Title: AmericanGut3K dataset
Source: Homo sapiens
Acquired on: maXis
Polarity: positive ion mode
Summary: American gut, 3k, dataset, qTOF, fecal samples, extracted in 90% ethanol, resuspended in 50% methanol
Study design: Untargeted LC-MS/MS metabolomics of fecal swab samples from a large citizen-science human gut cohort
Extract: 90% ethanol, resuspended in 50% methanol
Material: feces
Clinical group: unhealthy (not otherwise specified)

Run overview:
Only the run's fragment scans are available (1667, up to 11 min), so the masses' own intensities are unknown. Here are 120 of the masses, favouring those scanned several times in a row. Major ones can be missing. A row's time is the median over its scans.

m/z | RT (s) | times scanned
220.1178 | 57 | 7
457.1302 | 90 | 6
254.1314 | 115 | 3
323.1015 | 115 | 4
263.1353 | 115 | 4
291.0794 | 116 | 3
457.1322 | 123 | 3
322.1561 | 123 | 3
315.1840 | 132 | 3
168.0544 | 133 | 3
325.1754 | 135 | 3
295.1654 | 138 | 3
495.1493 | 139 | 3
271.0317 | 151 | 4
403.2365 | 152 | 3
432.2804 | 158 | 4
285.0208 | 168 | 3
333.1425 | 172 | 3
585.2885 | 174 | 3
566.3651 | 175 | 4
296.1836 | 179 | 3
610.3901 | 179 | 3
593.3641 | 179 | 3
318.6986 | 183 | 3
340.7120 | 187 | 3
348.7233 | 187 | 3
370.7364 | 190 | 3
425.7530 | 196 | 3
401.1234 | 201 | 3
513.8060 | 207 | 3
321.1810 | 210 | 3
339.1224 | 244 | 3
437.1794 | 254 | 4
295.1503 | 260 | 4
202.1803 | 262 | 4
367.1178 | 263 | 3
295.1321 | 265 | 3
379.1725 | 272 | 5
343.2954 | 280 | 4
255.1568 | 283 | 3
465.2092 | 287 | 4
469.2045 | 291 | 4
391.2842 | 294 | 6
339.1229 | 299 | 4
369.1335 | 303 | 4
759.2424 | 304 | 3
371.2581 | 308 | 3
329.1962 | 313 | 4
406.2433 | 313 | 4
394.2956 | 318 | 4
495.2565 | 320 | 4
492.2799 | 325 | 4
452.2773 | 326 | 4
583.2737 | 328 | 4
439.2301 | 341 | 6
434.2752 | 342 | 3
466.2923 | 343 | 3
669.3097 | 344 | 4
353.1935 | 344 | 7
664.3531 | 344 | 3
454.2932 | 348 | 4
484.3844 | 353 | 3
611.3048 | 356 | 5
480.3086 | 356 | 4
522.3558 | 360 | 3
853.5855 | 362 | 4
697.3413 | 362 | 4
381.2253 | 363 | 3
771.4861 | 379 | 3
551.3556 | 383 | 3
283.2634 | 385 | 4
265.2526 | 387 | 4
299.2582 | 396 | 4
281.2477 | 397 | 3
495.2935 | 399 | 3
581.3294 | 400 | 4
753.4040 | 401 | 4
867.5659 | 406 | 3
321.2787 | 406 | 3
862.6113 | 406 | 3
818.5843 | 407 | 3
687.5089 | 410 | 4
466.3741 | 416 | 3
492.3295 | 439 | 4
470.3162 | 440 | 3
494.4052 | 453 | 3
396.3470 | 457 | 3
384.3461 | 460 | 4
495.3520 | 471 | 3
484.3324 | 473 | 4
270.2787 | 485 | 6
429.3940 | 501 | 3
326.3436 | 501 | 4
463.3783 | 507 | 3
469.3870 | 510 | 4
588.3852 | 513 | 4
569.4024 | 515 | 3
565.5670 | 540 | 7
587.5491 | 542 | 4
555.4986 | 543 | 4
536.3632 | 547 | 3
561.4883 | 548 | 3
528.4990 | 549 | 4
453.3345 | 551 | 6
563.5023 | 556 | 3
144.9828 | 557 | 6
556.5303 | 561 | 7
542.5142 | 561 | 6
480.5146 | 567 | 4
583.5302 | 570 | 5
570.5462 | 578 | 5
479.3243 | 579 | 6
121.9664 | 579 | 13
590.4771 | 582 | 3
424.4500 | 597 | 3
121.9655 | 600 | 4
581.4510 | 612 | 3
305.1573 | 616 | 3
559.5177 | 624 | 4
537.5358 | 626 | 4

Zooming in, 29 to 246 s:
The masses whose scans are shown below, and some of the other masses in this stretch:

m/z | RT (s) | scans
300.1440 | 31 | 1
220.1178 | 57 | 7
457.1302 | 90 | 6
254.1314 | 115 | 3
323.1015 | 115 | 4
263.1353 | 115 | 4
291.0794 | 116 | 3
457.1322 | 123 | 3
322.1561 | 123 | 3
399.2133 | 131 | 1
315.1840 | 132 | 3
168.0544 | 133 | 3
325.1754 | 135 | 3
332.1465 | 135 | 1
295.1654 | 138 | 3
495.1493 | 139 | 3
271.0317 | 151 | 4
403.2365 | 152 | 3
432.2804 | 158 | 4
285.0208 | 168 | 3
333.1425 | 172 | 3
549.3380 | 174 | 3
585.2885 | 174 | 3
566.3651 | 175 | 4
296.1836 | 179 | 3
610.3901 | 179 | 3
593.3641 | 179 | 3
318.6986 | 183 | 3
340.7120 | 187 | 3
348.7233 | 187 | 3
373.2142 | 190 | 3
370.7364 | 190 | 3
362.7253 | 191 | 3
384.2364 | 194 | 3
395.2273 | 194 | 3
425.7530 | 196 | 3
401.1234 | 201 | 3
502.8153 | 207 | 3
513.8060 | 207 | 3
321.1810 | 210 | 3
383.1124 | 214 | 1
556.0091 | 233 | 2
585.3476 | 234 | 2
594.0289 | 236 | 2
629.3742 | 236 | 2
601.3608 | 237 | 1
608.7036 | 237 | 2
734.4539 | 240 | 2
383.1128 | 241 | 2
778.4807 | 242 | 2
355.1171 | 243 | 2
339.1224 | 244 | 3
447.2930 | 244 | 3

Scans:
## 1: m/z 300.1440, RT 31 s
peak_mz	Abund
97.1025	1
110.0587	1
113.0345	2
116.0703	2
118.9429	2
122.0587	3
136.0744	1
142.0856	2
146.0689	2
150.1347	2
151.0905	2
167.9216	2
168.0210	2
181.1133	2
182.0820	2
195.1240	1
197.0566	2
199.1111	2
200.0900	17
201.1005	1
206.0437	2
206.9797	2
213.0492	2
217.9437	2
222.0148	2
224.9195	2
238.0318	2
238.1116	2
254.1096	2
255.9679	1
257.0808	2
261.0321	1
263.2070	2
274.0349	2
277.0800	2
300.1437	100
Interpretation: Low-mass fragments fit 116.0703 C5H10NO2+, 113.0345 C4H5N2O2+.

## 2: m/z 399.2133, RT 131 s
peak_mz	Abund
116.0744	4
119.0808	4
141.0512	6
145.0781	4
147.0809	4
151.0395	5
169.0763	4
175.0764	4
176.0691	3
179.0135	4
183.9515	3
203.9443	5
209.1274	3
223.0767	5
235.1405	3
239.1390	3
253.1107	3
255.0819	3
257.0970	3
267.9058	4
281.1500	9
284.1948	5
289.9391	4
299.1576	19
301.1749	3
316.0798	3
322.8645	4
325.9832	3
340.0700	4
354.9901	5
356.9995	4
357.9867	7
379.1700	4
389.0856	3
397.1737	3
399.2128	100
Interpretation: Tentative composition C22H32NaO5+.

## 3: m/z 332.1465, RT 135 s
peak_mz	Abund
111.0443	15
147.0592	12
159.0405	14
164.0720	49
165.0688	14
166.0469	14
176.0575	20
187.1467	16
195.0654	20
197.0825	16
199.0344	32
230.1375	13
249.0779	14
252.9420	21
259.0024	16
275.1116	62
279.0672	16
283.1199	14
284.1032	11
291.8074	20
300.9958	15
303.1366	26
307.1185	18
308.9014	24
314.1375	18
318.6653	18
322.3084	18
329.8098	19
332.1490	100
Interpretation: Precursor loses H2O to 314.1375. Low-mass fragments fit 111.0443 C6H7O2+.

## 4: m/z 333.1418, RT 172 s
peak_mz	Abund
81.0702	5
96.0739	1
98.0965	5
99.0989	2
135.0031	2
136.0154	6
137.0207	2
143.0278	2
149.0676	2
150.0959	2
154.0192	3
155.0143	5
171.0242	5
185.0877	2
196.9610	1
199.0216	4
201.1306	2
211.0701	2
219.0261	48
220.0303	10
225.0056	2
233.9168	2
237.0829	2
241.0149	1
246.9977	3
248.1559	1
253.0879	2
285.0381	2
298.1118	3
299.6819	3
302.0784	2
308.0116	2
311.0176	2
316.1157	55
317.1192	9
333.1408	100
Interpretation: [M+H]+ of C15H19F3N2O3, probably Flecainide meta-O-dealkylated, O=C(NCC1CCCCN1)c1cc(O)ccc1OCC(F)(F)F. Confidence 0.76.
Ranked candidates for C15H19F3N2O3 [M+H]+:
- Flecainide meta-O-dealkylated, O=C(NCC1CCCCN1)c1cc(O)ccc1OCC(F)(F)F 0.76
- none of these 0.24
Peak assignments:
- 333.1408: precursor
- 316.1157: C15H17F3NO3+ (NH3 lost)
- 219.0261: C9H6F3O3+ (piece *C(=O)c1cc(O)ccc1OCC(F)(F)F)
- 185.0877: C9H11F2N2+
- 155.0143: C7H4FO3+
- 136.0154: C7H4O3+•
- 98.0965: C6H12N+ (piece *CC1CCCCN1)
- 81.0702: C6H9+

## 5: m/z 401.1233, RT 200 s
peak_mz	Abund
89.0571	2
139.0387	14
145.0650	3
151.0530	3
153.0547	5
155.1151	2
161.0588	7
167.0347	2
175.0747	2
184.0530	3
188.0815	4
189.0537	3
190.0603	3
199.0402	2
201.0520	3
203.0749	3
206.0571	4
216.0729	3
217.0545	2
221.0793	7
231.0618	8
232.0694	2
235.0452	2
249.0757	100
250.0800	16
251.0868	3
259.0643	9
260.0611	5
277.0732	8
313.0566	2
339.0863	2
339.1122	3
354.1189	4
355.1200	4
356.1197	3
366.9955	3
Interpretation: C21H21O8+; most likely C21H20O8 as [M+H]+. No structure assigned. Confidence 0.90.
Peak assignments:
- 249.0757: C13H13O5+
- 221.0793: C12H13O4+
- 161.0588: C10H9O2+
- 153.0547: C8H9O3+
- 139.0387: C7H7O3+

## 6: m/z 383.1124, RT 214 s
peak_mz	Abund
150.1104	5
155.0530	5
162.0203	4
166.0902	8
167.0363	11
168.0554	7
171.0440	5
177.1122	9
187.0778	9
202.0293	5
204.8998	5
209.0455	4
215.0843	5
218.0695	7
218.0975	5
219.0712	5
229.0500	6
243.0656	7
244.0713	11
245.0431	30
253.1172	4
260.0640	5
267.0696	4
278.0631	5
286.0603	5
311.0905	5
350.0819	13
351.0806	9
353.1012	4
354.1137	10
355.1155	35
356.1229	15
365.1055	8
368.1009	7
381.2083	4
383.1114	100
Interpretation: Tentative composition C21H19O7+.

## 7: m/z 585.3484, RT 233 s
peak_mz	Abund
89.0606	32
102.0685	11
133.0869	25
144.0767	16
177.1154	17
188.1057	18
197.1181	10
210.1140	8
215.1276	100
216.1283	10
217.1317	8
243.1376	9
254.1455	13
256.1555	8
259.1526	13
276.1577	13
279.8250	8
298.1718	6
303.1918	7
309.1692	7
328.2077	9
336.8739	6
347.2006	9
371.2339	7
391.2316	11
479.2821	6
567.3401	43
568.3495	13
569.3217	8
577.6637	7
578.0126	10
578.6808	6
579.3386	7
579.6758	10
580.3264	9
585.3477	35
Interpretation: C27H53O13+; most likely C27H52O13 as [M+H]+. No structure assigned. Confidence 0.72.
Ranked candidates for C27H52O13 [M+H]+:
- O=C(O)CCCCCCCC(=O)OCCOCCOCCOCCOCCOCCOCCOCCOCCO (in silico) 0.10
- C#CCOCCOCCOCCOCCOCCOCCOCCOCCOCCOCCOCCOCCO 0.06
- none of these 0.84
Peak assignments:
- 585.3477: precursor
- 567.3401: C27H51O12+ (H2O lost)
- 479.2821: C23H43O10+
- 391.2316: C19H35O8+
- 309.1692: C17H25O5+
- 259.1526: C13H23O5+
- 243.1376: C16H19O2+
- 215.1276: C11H19O4+
- 197.1181: C11H17O3+
- 89.0606: C4H9O2+

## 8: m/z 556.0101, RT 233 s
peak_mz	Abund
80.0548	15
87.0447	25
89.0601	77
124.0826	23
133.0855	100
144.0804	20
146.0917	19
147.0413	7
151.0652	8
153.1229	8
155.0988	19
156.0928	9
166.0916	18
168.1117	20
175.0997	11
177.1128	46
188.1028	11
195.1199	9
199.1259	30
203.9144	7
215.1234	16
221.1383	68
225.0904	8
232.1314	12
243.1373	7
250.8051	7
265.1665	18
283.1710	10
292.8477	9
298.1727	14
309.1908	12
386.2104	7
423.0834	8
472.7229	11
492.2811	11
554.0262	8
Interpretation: Low-mass fragments fit 146.0917 C5H12N3O2+, 144.0804 C10H10N+, 89.0601 C4H9O2+, 87.0447 C4H7O2+. Possible markers: 89.0601 (polyethylene glycol unit).

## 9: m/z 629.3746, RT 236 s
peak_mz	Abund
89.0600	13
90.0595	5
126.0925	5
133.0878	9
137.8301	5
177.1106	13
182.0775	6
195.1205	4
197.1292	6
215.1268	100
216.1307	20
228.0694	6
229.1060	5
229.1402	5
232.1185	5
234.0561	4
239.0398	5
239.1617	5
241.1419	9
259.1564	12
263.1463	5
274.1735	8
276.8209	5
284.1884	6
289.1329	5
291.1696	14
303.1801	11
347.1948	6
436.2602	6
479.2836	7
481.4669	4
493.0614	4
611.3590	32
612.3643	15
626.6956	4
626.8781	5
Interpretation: C29H57O14+; most likely C29H56O14 as [M+H]+. No structure assigned. A better scan would help confirm this. Confidence 0.73.
Ranked candidates for C29H56O14 [M+H]+:
- C#CCOCCOCCOCCOCCOCCOCCOCCOCCOCCOCCOCCOCCOCCO 0.27
- none of these 0.73
Peak assignments:
- 479.2836: C23H43O10+
- 303.1801: C15H27O6+
- 241.1419: C13H21O4+
- 239.0398: C7H11O9+
- 229.1060: C11H17O5+
- 215.1268: C11H19O4+
- 89.0600: C4H9O2+

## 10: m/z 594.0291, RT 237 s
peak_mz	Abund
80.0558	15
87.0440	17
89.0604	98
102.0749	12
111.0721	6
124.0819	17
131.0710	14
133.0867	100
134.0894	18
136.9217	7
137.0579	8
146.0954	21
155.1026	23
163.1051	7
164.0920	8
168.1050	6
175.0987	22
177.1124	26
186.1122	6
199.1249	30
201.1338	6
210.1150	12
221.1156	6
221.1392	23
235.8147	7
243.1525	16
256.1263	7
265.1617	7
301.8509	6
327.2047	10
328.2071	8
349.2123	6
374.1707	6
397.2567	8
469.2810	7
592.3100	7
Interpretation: Low-mass fragments fit 131.0710 C6H11O3+, 89.0604 C4H9O2+, 87.0440 C4H7O2+. Possible markers: 89.0604 (polyethylene glycol unit).

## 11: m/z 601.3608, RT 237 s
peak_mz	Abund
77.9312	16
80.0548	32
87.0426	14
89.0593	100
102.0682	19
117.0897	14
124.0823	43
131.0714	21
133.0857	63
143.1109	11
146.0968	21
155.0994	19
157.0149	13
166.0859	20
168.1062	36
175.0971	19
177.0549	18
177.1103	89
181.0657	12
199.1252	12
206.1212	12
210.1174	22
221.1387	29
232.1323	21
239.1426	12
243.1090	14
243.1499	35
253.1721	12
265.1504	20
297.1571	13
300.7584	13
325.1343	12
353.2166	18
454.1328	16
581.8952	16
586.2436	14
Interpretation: Low-mass fragments fit 146.0968 C10H12N+, 89.0593 C4H9O2+. Possible markers: 89.0593 (polyethylene glycol unit).

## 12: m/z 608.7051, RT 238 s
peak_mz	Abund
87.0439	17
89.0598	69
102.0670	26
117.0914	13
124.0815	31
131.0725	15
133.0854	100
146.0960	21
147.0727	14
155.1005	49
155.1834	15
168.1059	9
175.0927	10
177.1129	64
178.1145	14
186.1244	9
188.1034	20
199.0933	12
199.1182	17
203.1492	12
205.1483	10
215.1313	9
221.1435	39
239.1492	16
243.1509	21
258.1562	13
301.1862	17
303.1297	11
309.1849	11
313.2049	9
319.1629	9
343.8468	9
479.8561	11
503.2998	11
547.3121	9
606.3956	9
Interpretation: Low-mass fragments fit 146.0960 C10H12N+, 117.0914 C6H13O2+, 89.0598 C4H9O2+, 87.0439 C4H7O2+. Possible markers: 89.0598 (polyethylene glycol unit).

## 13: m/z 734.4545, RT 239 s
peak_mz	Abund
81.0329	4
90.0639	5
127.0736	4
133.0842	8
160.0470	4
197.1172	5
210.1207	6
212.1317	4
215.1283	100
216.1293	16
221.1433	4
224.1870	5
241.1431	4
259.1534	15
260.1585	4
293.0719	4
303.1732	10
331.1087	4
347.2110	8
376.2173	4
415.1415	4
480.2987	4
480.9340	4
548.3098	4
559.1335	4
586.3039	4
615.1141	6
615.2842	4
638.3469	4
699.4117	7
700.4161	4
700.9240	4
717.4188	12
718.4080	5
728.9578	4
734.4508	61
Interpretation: C33H68NO16+; most likely C33H64O16 as [M+NH4]+. No structure assigned. A better scan would help confirm this. Confidence 0.81.
Peak assignments:
- 734.4508: precursor
- 699.4117: C33H63O15+ (H2O + NH3 lost)
- 303.1732: C22H23O+
- 259.1534: C13H23O5+
- 241.1431: C13H21O4+
- 215.1283: C11H19O4+
- 197.1172: C11H17O3+

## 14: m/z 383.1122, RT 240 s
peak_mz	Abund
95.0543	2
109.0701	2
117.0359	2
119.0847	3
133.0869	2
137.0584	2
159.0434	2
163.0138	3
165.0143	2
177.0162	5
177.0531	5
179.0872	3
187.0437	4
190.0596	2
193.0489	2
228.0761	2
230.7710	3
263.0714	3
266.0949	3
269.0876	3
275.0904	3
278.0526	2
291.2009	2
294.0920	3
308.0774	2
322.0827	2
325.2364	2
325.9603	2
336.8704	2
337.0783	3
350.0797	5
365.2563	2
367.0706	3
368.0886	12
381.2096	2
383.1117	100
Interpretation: Tentative composition C21H19O7+.

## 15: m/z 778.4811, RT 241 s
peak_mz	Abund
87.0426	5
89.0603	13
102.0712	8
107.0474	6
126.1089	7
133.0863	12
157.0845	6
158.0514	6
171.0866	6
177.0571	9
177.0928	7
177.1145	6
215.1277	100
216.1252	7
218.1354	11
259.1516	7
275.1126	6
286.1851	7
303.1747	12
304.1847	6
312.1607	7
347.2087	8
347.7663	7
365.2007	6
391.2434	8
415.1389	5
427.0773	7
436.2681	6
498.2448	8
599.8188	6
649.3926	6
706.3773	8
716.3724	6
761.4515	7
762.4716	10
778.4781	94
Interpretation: C35H72NO17+; most likely C35H68O17 as [M+NH4]+. No structure assigned. A better scan would help confirm this. Confidence 0.90.
Ranked candidates for C35H68O17 [M+NH4]+:
- O=C(O)CCCCCCCC(=O)OCCOCCOCCOCCOCCOCCOCCOCCOCCOCCOCCOCCOCCO (in silico) 0.17
- none of these 0.83
Peak assignments:
- 778.4781: precursor
- 761.4515: C35H69O17+ (NH3 lost)
- 415.1389: C22H23O8+
- 391.2434: C30H31+
- 312.1607: C19H22NO3+
- 303.1747: C22H23O+
- 275.1126: C12H19O7+
- 215.1277: C11H19O4+
- 89.0603: C4H9O2+

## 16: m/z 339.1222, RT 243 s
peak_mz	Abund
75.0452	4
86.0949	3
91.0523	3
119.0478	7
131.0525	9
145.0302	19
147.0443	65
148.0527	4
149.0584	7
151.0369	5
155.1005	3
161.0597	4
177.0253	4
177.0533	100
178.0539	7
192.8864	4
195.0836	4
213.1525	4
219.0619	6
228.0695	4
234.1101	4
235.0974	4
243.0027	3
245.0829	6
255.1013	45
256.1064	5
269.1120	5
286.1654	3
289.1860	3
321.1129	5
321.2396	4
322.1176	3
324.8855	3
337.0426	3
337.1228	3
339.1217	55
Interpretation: Composition C20H19O5+; not identified further. A better scan would help confirm this.

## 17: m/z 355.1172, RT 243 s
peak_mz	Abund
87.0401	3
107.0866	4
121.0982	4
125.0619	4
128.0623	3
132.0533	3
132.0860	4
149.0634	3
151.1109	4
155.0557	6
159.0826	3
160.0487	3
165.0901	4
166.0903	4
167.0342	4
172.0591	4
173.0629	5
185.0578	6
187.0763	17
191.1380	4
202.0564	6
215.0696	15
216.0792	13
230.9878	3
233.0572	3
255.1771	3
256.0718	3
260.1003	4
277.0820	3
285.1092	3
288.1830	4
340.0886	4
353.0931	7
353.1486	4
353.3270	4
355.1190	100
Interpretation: C20H19O6+; most likely C20H18O6 as [M+H]+. No structure assigned.

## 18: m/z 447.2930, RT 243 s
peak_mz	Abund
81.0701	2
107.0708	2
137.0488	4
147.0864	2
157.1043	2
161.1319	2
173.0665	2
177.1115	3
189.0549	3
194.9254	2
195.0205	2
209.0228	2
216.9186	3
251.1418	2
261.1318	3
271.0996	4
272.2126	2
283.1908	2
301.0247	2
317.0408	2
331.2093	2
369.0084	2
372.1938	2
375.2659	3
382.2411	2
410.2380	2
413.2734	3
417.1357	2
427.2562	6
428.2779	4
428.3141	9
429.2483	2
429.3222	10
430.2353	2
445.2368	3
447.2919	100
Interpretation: Tentative composition C21H44NaO8+. This ion alone may not settle the call.

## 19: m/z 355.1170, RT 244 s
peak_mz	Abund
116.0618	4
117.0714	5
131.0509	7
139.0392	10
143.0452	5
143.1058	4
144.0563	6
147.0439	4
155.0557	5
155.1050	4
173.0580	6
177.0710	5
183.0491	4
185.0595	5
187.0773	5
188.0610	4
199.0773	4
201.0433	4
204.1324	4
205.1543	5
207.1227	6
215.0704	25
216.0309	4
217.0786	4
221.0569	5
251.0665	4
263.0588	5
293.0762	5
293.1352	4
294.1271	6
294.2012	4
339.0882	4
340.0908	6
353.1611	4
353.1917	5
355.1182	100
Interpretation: Tentative composition C20H19O6+. A better scan would help confirm this.

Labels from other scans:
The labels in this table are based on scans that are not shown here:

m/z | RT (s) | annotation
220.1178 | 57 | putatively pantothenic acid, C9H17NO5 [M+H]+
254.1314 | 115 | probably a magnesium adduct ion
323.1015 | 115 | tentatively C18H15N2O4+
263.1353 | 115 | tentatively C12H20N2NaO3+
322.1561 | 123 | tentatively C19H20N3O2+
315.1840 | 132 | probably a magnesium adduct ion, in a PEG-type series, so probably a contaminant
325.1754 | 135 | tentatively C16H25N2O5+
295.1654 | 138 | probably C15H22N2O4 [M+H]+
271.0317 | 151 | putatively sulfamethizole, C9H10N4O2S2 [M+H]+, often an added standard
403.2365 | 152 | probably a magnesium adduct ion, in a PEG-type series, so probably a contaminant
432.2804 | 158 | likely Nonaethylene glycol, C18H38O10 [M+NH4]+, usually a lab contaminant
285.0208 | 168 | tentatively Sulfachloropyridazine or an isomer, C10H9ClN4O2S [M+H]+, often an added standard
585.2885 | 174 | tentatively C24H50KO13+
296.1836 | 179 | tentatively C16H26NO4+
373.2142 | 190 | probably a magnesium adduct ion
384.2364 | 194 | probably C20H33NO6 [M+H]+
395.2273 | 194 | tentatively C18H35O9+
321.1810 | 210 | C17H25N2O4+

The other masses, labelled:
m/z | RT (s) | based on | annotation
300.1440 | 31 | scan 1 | unlabelled
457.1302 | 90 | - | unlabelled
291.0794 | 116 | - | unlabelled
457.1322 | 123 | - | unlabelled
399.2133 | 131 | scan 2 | tentatively C22H32NaO5+
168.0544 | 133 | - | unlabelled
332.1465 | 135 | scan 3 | unlabelled
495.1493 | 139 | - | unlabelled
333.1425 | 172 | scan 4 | likely Flecainide meta-O-dealkylated, C15H19F3N2O3 [M+H]+
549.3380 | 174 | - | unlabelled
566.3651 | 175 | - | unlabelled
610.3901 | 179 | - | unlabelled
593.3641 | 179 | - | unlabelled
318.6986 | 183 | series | probably a PEG-type polymer or detergent, one of a series with steps of C2H4O
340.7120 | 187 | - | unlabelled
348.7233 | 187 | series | probably a PEG-type polymer or detergent, one of a series with steps of C2H4O
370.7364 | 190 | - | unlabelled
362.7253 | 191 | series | probably a PEG-type polymer or detergent, one of a series with steps of C2H4O
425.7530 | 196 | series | probably a PEG-type polymer or detergent, one of a series with steps of C2H4O
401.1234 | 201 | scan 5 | probably C21H20O8 [M+H]+
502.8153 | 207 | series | probably a PEG-type polymer or detergent, one of a series with steps of C2H4O
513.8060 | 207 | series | probably a PEG-type polymer or detergent, one of a series with steps of C2H4O
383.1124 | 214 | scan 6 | tentatively C21H19O7+
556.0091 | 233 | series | probably a PEG-type polymer or detergent, one of a series with steps of C2H4O
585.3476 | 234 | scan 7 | probably C27H52O13 [M+H]+
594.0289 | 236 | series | probably a PEG-type polymer or detergent, one of a series with steps of C2H4O
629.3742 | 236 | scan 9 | probably C29H56O14 [M+H]+
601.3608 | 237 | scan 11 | unlabelled
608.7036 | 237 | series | probably a PEG-type polymer or detergent, one of a series with steps of C2H4O
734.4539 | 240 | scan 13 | probably C33H64O16 [M+NH4]+
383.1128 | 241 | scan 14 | tentatively C21H19O7+
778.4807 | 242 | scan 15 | probably C35H68O17 [M+NH4]+
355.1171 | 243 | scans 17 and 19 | probably C20H18O6 [M+H]+
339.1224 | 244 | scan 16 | probably C20H19O5+
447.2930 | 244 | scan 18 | tentatively C21H44NaO8+